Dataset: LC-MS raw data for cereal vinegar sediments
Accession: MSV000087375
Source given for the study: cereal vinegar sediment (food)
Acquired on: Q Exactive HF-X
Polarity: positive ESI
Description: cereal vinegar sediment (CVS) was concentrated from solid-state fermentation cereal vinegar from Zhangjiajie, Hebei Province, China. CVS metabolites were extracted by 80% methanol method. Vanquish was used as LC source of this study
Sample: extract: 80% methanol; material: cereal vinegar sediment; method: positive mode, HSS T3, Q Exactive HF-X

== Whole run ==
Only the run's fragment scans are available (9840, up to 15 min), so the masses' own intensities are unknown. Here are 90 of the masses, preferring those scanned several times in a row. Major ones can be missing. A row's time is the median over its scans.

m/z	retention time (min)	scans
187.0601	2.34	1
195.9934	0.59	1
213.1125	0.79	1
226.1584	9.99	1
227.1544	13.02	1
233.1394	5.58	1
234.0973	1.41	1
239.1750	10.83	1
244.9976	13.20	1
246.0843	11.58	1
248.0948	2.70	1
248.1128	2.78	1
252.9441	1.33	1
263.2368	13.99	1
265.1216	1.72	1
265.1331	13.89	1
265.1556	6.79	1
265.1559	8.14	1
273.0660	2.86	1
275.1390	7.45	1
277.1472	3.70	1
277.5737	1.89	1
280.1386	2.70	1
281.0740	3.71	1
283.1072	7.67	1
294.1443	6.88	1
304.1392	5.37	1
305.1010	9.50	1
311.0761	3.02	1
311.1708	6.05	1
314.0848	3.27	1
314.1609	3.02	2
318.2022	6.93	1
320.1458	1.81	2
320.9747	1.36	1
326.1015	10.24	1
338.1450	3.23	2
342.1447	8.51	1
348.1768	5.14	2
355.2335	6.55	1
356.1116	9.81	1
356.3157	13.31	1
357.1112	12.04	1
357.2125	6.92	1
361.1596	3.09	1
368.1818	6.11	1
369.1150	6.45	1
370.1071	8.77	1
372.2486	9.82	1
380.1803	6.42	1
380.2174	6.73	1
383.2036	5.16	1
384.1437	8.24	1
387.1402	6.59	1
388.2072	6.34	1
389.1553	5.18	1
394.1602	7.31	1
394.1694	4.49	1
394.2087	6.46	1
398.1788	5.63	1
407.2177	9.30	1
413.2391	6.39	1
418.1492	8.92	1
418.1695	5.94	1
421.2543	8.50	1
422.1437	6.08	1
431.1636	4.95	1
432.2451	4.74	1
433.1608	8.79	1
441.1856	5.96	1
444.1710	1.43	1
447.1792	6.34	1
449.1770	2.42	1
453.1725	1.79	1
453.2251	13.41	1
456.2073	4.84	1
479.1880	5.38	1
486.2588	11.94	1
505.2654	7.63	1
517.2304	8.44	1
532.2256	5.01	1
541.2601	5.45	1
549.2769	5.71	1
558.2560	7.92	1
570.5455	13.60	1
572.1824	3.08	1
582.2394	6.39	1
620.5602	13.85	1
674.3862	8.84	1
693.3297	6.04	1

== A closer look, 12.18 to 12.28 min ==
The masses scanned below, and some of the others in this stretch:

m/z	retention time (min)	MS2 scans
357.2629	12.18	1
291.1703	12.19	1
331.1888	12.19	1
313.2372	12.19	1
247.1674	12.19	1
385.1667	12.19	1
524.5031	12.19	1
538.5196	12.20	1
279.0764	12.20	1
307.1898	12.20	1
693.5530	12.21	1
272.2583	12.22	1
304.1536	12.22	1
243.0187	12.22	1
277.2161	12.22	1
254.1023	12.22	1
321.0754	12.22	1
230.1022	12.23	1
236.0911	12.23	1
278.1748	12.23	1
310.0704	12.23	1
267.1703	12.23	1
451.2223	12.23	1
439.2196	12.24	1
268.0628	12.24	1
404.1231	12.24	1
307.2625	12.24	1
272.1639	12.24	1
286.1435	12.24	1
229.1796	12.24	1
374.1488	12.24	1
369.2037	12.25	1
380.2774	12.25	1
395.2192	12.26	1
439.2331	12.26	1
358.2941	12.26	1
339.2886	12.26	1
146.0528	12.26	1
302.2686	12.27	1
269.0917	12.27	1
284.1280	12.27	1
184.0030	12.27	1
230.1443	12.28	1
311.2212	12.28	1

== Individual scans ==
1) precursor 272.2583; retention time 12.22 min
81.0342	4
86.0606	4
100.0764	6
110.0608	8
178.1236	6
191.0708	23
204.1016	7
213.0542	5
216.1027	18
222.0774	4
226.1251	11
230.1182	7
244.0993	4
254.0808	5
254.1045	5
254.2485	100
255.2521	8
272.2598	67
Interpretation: Ion C16H34NO2+, likely [M+H]+ of C16H33NO2; structure open.
Annotated peaks: 81.0342 C5H5O+; 86.0606 C4H8NO+ (C12H26O lost); 100.0764 C5H10NO+ (C11H24O lost); 254.2485 C16H32NO+ (H2O lost); 272.2598 C16H34NO2+ precursor

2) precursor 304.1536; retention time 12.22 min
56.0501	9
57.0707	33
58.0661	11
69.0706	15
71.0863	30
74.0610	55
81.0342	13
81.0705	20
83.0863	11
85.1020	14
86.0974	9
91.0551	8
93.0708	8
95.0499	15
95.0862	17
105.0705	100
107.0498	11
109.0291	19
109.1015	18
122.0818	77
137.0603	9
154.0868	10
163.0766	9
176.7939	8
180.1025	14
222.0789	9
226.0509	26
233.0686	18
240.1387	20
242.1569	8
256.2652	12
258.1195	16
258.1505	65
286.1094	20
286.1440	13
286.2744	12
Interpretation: Tentative composition C17H22NO4+.
Annotated peaks: 56.0501 C3H6N+; 57.0707 C4H9+; 58.0661 C3H8N+; 69.0706 C5H9+; 71.0863 C5H11+; 74.0610 C3H8NO+; 81.0342 C5H5O+; 81.0705 C6H9+; 83.0863 C6H11+; 85.1020 C6H13+; 86.0974 C5H12N+; 91.0551 C7H7+; 93.0708 C7H9+; 95.0499 C6H7O+; 95.0862 C7H11+; 105.0705 C8H9+ (C9H13NO4 lost); 107.0498 C7H7O+ (C10H15NO3 lost); 109.0291 C6H5O2+ (C11H17NO2 lost); 109.1015 C8H13+ (C9H9NO4 lost); 122.0818 C4H12NO3+ (C13H10O lost); 137.0603 C8H9O2+ (C9H13NO2 lost); 154.0868 C8H12NO2+ (C9H10O2 lost); 163.0766 C10H11O2+ (C7H11NO2 lost); 180.1025 C10H14NO2+ (C7H8O2 lost); 233.0686 C12H11NO4+•; 240.1387 C16H18NO+ (CH2O2 + H2O lost); 258.1505 C16H20NO2+ (CH2O2 lost)

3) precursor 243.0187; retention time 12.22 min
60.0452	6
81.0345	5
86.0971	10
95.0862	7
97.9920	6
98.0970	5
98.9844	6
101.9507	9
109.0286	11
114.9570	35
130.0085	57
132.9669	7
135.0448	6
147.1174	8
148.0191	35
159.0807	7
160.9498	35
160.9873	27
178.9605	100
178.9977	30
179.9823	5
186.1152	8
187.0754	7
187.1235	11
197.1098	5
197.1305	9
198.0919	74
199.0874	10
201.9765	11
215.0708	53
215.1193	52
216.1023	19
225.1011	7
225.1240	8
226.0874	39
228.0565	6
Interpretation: Small ions: 109.0286 C6H5O2+.

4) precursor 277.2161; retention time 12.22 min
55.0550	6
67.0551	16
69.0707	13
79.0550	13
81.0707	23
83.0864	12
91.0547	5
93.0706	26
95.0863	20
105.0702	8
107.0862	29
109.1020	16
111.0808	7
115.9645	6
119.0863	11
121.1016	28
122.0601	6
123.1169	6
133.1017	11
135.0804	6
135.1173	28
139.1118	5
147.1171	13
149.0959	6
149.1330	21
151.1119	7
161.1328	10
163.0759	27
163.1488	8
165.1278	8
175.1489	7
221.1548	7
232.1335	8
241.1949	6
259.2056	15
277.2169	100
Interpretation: Composition C18H29O2+; not identified further. Likely class: Fatty Acyls.
Annotated peaks: 55.0550 C4H7+; 67.0551 C5H7+; 69.0707 C5H9+; 79.0550 C6H7+ (C12H22O2 lost); 81.0707 C6H9+ (C12H20O2 lost); 83.0864 C6H11+ (C12H18O2 lost); 91.0547 C7H7+ (C11H22O2 lost); 93.0706 C7H9+ (C11H20O2 lost); 95.0863 C7H11+ (C11H18O2 lost); 105.0702 C8H9+ (C10H20O2 lost); 107.0862 C8H11+ (C10H18O2 lost); 109.1020 C8H13+ (C10H16O2 lost); 111.0808 C7H11O+ (C11H18O lost); 119.0863 C9H11+ (C9H18O2 lost); 121.1016 C9H13+ (C9H16O2 lost); 123.1169 C9H15+ (C9H14O2 lost); 133.1017 C10H13+ (C8H16O2 lost); 135.0804 C9H11O+ (C9H18O lost); 135.1173 C10H15+ (C8H14O2 lost); 139.1118 C9H15O+ (C9H14O lost); 147.1171 C11H15+ (C7H14O2 lost); 149.0959 C10H13O+ (C8H16O lost); 149.1330 C11H17+ (C7H12O2 lost); 151.1119 C10H15O+ (C8H14O lost); 161.1328 C12H17+ (C6H12O2 lost); 163.0759 C10H11O2+ (C8H18 lost); 163.1488 C12H19+ (C6H10O2 lost); 165.1278 C11H17O+ (C7H12O lost); 175.1489 C13H19+ (C5H10O2 lost); 221.1548 C14H21O2+ (C4H8 lost); 277.2169 C18H29O2+ precursor

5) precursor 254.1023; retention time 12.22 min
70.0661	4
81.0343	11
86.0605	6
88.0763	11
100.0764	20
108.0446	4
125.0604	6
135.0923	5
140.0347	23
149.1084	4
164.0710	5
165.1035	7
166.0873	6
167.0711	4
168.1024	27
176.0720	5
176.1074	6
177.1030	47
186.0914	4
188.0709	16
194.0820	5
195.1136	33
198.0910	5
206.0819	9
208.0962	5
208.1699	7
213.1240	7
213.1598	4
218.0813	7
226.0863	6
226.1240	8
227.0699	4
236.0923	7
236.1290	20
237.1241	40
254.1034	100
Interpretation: Tentative composition C12H16NO5+. This ion alone may not settle the call.

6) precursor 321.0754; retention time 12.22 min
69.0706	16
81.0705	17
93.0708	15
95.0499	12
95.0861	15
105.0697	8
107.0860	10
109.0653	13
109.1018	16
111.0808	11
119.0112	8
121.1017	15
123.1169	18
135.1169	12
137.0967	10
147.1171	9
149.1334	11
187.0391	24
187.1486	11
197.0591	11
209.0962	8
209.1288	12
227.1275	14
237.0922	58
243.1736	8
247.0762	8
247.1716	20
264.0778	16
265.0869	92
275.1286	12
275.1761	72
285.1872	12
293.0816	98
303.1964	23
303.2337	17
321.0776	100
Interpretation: Composition C19H13O5+; not identified further.

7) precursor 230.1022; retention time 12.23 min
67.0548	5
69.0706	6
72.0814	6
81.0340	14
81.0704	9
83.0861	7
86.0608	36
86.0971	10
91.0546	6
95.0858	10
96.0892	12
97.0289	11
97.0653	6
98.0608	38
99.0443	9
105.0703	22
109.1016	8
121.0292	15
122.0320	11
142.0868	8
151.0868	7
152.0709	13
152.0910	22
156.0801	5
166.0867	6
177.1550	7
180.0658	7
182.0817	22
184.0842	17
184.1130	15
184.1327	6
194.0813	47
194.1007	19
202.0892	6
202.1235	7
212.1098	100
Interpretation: Composition C10H16NO5+; not identified further. This scan alone may not settle the call.
Annotated peaks: 67.0548 C5H7+ (C5H9NO5 lost); 69.0706 C5H9+ (C5H7NO5 lost); 72.0814 C4H10N+ (C6H6O5 lost); 81.0340 C5H5O+ (C5H11NO4 lost); 81.0704 C6H9+ (C4H7NO5 lost); 83.0861 C6H11+ (C4H5NO5 lost); 86.0608 C4H8NO+ (C6H8O4 lost); 86.0971 C5H12N+ (C5H4O5 lost); 91.0546 C7H7+ (C3H9NO5 lost); 95.0858 C7H11+ (C3H5NO5 lost); 97.0289 C5H5O2+ (C5H11NO3 lost); 97.0653 C6H9O+ (C4H7NO4 lost); 98.0608 C5H8NO+ (C5H8O4 lost); 99.0443 C5H7O2+ (C5H9NO3 lost); 105.0703 C8H9+ (C2H7NO5 lost); 109.1016 C8H13+ (C2H3NO5 lost); 121.0292 C7H5O2+; 142.0868 C7H12NO2+ (C3H4O3 lost); 152.0709 C8H10NO2+ (C2H6O3 lost); 166.0867 C9H12NO2+ (CH2O2 + H2O lost); 180.0658 C9H10NO3+; 182.0817 C9H12NO3+ (CH4O2 lost); 194.0813 C10H12NO3+ (2 H2O lost)

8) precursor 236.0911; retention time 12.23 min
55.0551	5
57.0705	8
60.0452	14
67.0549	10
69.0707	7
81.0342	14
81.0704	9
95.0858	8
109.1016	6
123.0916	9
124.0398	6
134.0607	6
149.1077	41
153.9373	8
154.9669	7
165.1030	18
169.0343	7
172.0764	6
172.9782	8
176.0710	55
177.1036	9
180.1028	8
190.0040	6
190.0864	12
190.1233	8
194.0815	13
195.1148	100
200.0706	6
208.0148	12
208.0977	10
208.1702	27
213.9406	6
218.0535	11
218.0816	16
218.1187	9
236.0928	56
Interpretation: Tentative composition C12H14NO4+.

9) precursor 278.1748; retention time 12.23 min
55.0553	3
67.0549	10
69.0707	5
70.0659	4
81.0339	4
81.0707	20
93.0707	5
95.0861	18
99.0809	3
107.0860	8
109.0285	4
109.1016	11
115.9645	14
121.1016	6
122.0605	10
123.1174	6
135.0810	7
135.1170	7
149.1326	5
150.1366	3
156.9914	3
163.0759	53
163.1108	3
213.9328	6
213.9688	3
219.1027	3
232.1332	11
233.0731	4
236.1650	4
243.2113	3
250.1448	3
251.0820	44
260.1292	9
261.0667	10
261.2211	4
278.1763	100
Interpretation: Tentative composition C16H24NO3+.
Annotated peaks: 55.0553 C4H7+; 67.0549 C5H7+; 69.0707 C5H9+; 70.0659 C4H8N+; 81.0339 C5H5O+ (C11H19NO2 lost); 81.0707 C6H9+ (C10H15NO3 lost); 93.0707 C7H9+ (C9H15NO3 lost); 95.0861 C7H11+ (C9H13NO3 lost); 99.0809 C6H11O+ (C10H13NO2 lost); 107.0860 C8H11+ (C8H13NO3 lost); 109.0285 C6H5O2+ (C10H19NO lost); 109.1016 C8H13+ (C8H11NO3 lost); 121.1016 C9H13+ (C7H11NO3 lost); 122.0605 C7H8NO+ (C9H16O2 lost); 123.1174 C9H15+ (C7H9NO3 lost); 135.0810 C9H11O+ (C7H13NO2 lost); 135.1170 C10H15+ (C6H9NO3 lost); 149.1326 C11H17+ (C5H7NO3 lost); 163.0759 C10H11O2+ (C6H13NO lost); 219.1027 C13H15O3+ (C3H9N lost); 236.1650 C14H22NO2+ (C2H2O lost); 250.1448 C14H20NO3+ (C2H4 lost); 278.1763 C16H24NO3+ precursor

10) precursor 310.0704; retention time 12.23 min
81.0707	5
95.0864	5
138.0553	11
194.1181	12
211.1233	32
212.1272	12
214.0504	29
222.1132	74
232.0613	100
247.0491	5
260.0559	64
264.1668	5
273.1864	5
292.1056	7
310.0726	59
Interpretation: Small ions: 138.0553 C7H8NO2+, 95.0864 C7H11+, 81.0707 C6H9+.

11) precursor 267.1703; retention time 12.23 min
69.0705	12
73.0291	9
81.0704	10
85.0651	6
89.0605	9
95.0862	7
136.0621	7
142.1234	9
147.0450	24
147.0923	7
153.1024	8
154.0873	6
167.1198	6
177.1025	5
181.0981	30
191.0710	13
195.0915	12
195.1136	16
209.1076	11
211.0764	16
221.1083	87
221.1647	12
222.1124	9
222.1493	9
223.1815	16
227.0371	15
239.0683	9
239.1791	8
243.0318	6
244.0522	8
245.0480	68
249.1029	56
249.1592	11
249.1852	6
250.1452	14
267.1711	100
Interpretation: Tentative composition C14H23N2O3+.

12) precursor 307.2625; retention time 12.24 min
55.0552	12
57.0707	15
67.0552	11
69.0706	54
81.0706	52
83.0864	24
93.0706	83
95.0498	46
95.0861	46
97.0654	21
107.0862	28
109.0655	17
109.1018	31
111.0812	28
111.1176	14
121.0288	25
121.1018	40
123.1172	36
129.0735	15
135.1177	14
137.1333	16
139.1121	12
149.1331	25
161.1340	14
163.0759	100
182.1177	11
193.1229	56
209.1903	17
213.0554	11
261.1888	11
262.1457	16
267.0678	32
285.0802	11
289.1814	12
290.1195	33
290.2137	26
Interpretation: Composition C20H35O2+; not identified further.
Annotated peaks: 55.0552 C4H7+; 57.0707 C4H9+; 67.0552 C5H7+; 69.0706 C5H9+; 81.0706 C6H9+; 83.0864 C6H11+; 93.0706 C7H9+; 95.0498 C6H7O+; 95.0861 C7H11+; 97.0654 C6H9O+; 107.0862 C8H11+; 109.0655 C7H9O+ (C13H26O lost); 109.1018 C8H13+ (C12H22O2 lost); 111.0812 C7H11O+ (C13H24O lost); 111.1176 C8H15+ (C12H20O2 lost); 121.1018 C9H13+ (C11H22O2 lost); 123.1172 C9H15+ (C11H20O2 lost); 135.1177 C10H15+ (C10H20O2 lost); 137.1333 C10H17+ (C10H18O2 lost); 139.1121 C9H15O+ (C11H20O lost); 149.1331 C11H17+ (C9H18O2 lost); 161.1340 C12H17+ (C8H18O2 lost); 193.1229 C12H17O2+ (C8H18 lost); 209.1903 C14H25O+ (C6H10O lost)

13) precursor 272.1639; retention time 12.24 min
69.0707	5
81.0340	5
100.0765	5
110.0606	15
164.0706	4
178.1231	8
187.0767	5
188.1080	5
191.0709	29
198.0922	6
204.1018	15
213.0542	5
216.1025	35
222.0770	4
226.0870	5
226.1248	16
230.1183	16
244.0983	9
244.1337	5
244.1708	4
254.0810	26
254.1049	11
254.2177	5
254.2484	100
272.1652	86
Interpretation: Tentative composition C17H22NO2+.

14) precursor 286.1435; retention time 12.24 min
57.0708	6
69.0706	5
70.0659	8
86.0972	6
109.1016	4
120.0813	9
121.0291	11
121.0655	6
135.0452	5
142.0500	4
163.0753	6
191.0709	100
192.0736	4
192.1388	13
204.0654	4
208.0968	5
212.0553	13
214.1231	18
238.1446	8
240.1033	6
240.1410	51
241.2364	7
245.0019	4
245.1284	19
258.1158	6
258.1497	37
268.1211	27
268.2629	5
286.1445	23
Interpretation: Ion C17H20NO3+, likely [M+H]+ of C17H19NO3; structure open.
Annotated peaks: 57.0708 C4H9+; 69.0706 C5H9+; 70.0659 C4H8N+; 86.0972 C5H12N+; 109.1016 C8H13+ (C9H7NO3 lost); 120.0813 C8H10N+ (C9H10O3 lost); 121.0291 C7H5O2+ (C10H15NO lost); 121.0655 C8H9O+ (C9H11NO2 lost); 135.0452 C8H7O2+ (C9H13NO lost); 142.0500 C6H8NO3+ (C11H12 lost); 163.0753 C10H11O2+ (C7H9NO lost); 191.0709 C11H11O3+ (C6H9N lost); 208.0968 C11H14NO3+ (C6H6 lost); 214.1231 C14H16NO+ (C3H4O2 lost); 240.1033 C15H14NO2+ (C2H6O lost); 258.1497 C16H20NO2+ (CO lost); 286.1445 C17H20NO3+ precursor

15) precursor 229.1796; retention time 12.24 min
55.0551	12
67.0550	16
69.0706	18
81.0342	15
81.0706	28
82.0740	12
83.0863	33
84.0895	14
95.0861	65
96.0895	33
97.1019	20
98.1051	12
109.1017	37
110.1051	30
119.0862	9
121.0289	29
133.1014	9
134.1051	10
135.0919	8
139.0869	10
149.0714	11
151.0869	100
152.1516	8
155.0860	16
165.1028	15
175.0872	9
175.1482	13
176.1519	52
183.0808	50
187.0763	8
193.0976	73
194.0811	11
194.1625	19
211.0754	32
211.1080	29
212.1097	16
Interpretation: Tentative composition C13H25O3+. This spectrum alone may not be enough to confirm it.

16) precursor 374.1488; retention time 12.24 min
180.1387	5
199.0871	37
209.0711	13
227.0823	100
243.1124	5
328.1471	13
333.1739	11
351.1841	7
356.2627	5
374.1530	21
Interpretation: No annotation.

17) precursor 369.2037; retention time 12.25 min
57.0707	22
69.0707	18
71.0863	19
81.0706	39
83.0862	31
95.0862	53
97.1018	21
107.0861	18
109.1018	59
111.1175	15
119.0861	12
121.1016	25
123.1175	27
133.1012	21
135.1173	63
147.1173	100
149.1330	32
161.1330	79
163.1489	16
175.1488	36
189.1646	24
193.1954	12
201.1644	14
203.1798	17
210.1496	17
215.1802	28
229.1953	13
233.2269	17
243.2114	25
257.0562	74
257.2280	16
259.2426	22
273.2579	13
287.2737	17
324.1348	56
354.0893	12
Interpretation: Small ions: 163.1489 C12H19+, 161.1330 C12H17+, 149.1330 C11H17+, 147.1173 C11H15+, 135.1173 C10H15+, 123.1175 C9H15+, 121.1016 C9H13+, 119.0861 C9H11+, 111.1175 C8H15+, 109.1018 C8H13+, 107.0861 C8H11+, 97.1018 C7H13+, 95.0862 C7H11+, 83.0862 C6H11+, 81.0706 C6H9+, 71.0863 C5H11+, 69.0707 C5H9+.

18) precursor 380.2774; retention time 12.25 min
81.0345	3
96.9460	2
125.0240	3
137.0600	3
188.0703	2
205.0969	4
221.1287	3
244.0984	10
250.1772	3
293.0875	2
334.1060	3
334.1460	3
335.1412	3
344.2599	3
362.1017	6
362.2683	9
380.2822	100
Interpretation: Losses from the precursor: H2O to 362.2683. Small ions: 125.0240 C6H5O3+.

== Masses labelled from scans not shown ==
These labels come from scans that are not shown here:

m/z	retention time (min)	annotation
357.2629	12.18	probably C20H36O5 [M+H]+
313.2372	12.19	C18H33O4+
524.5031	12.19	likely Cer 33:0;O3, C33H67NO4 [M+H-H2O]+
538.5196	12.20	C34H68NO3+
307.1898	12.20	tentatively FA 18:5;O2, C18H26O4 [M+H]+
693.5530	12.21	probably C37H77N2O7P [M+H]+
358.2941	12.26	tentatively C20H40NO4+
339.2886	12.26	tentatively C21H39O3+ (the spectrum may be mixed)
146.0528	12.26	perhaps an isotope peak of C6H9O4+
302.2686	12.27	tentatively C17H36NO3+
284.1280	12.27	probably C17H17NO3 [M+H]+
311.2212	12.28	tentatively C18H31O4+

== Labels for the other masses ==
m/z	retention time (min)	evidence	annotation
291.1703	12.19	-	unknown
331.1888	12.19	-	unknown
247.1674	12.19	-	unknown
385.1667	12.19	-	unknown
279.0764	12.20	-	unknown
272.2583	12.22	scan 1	probably C16H33NO2 [M+H]+
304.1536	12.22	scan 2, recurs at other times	tentatively C17H22NO4+ (perhaps background, or a peak's tail)
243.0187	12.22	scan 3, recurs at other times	unknown (perhaps background, or a peak's tail)
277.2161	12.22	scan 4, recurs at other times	C18H29O2+ (perhaps background, or a peak's tail)
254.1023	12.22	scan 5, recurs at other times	tentatively C12H16NO5+ (perhaps background, or a peak's tail)
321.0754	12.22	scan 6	probably C19H13O5+
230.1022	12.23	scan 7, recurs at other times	probably C10H16NO5+ (perhaps background, or a peak's tail)
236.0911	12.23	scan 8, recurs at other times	tentatively C12H14NO4+ (perhaps background, or a peak's tail)
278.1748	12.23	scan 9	tentatively C16H24NO3+
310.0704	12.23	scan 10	unknown
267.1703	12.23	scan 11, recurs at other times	tentatively C14H23N2O3+ (perhaps background, or a peak's tail)
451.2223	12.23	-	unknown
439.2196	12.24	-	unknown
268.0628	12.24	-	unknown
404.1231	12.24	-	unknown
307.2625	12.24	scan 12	C20H35O2+
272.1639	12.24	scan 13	tentatively C17H22NO2+
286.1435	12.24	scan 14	probably C17H19NO3 [M+H]+
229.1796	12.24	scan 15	tentatively C13H25O3+
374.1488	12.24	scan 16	unknown
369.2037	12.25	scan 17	unknown
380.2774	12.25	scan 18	unknown
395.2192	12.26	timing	probably [M+K]+ of the molecule that gives 357.2629 (C20H36O5)
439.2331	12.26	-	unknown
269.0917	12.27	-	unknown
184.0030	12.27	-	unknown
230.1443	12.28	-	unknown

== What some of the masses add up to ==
- At 12.18 min, 2 masses probably come from one molecule, C20H36O5: 357.2629 [M+H]+ and 395.2192 [M+K]+.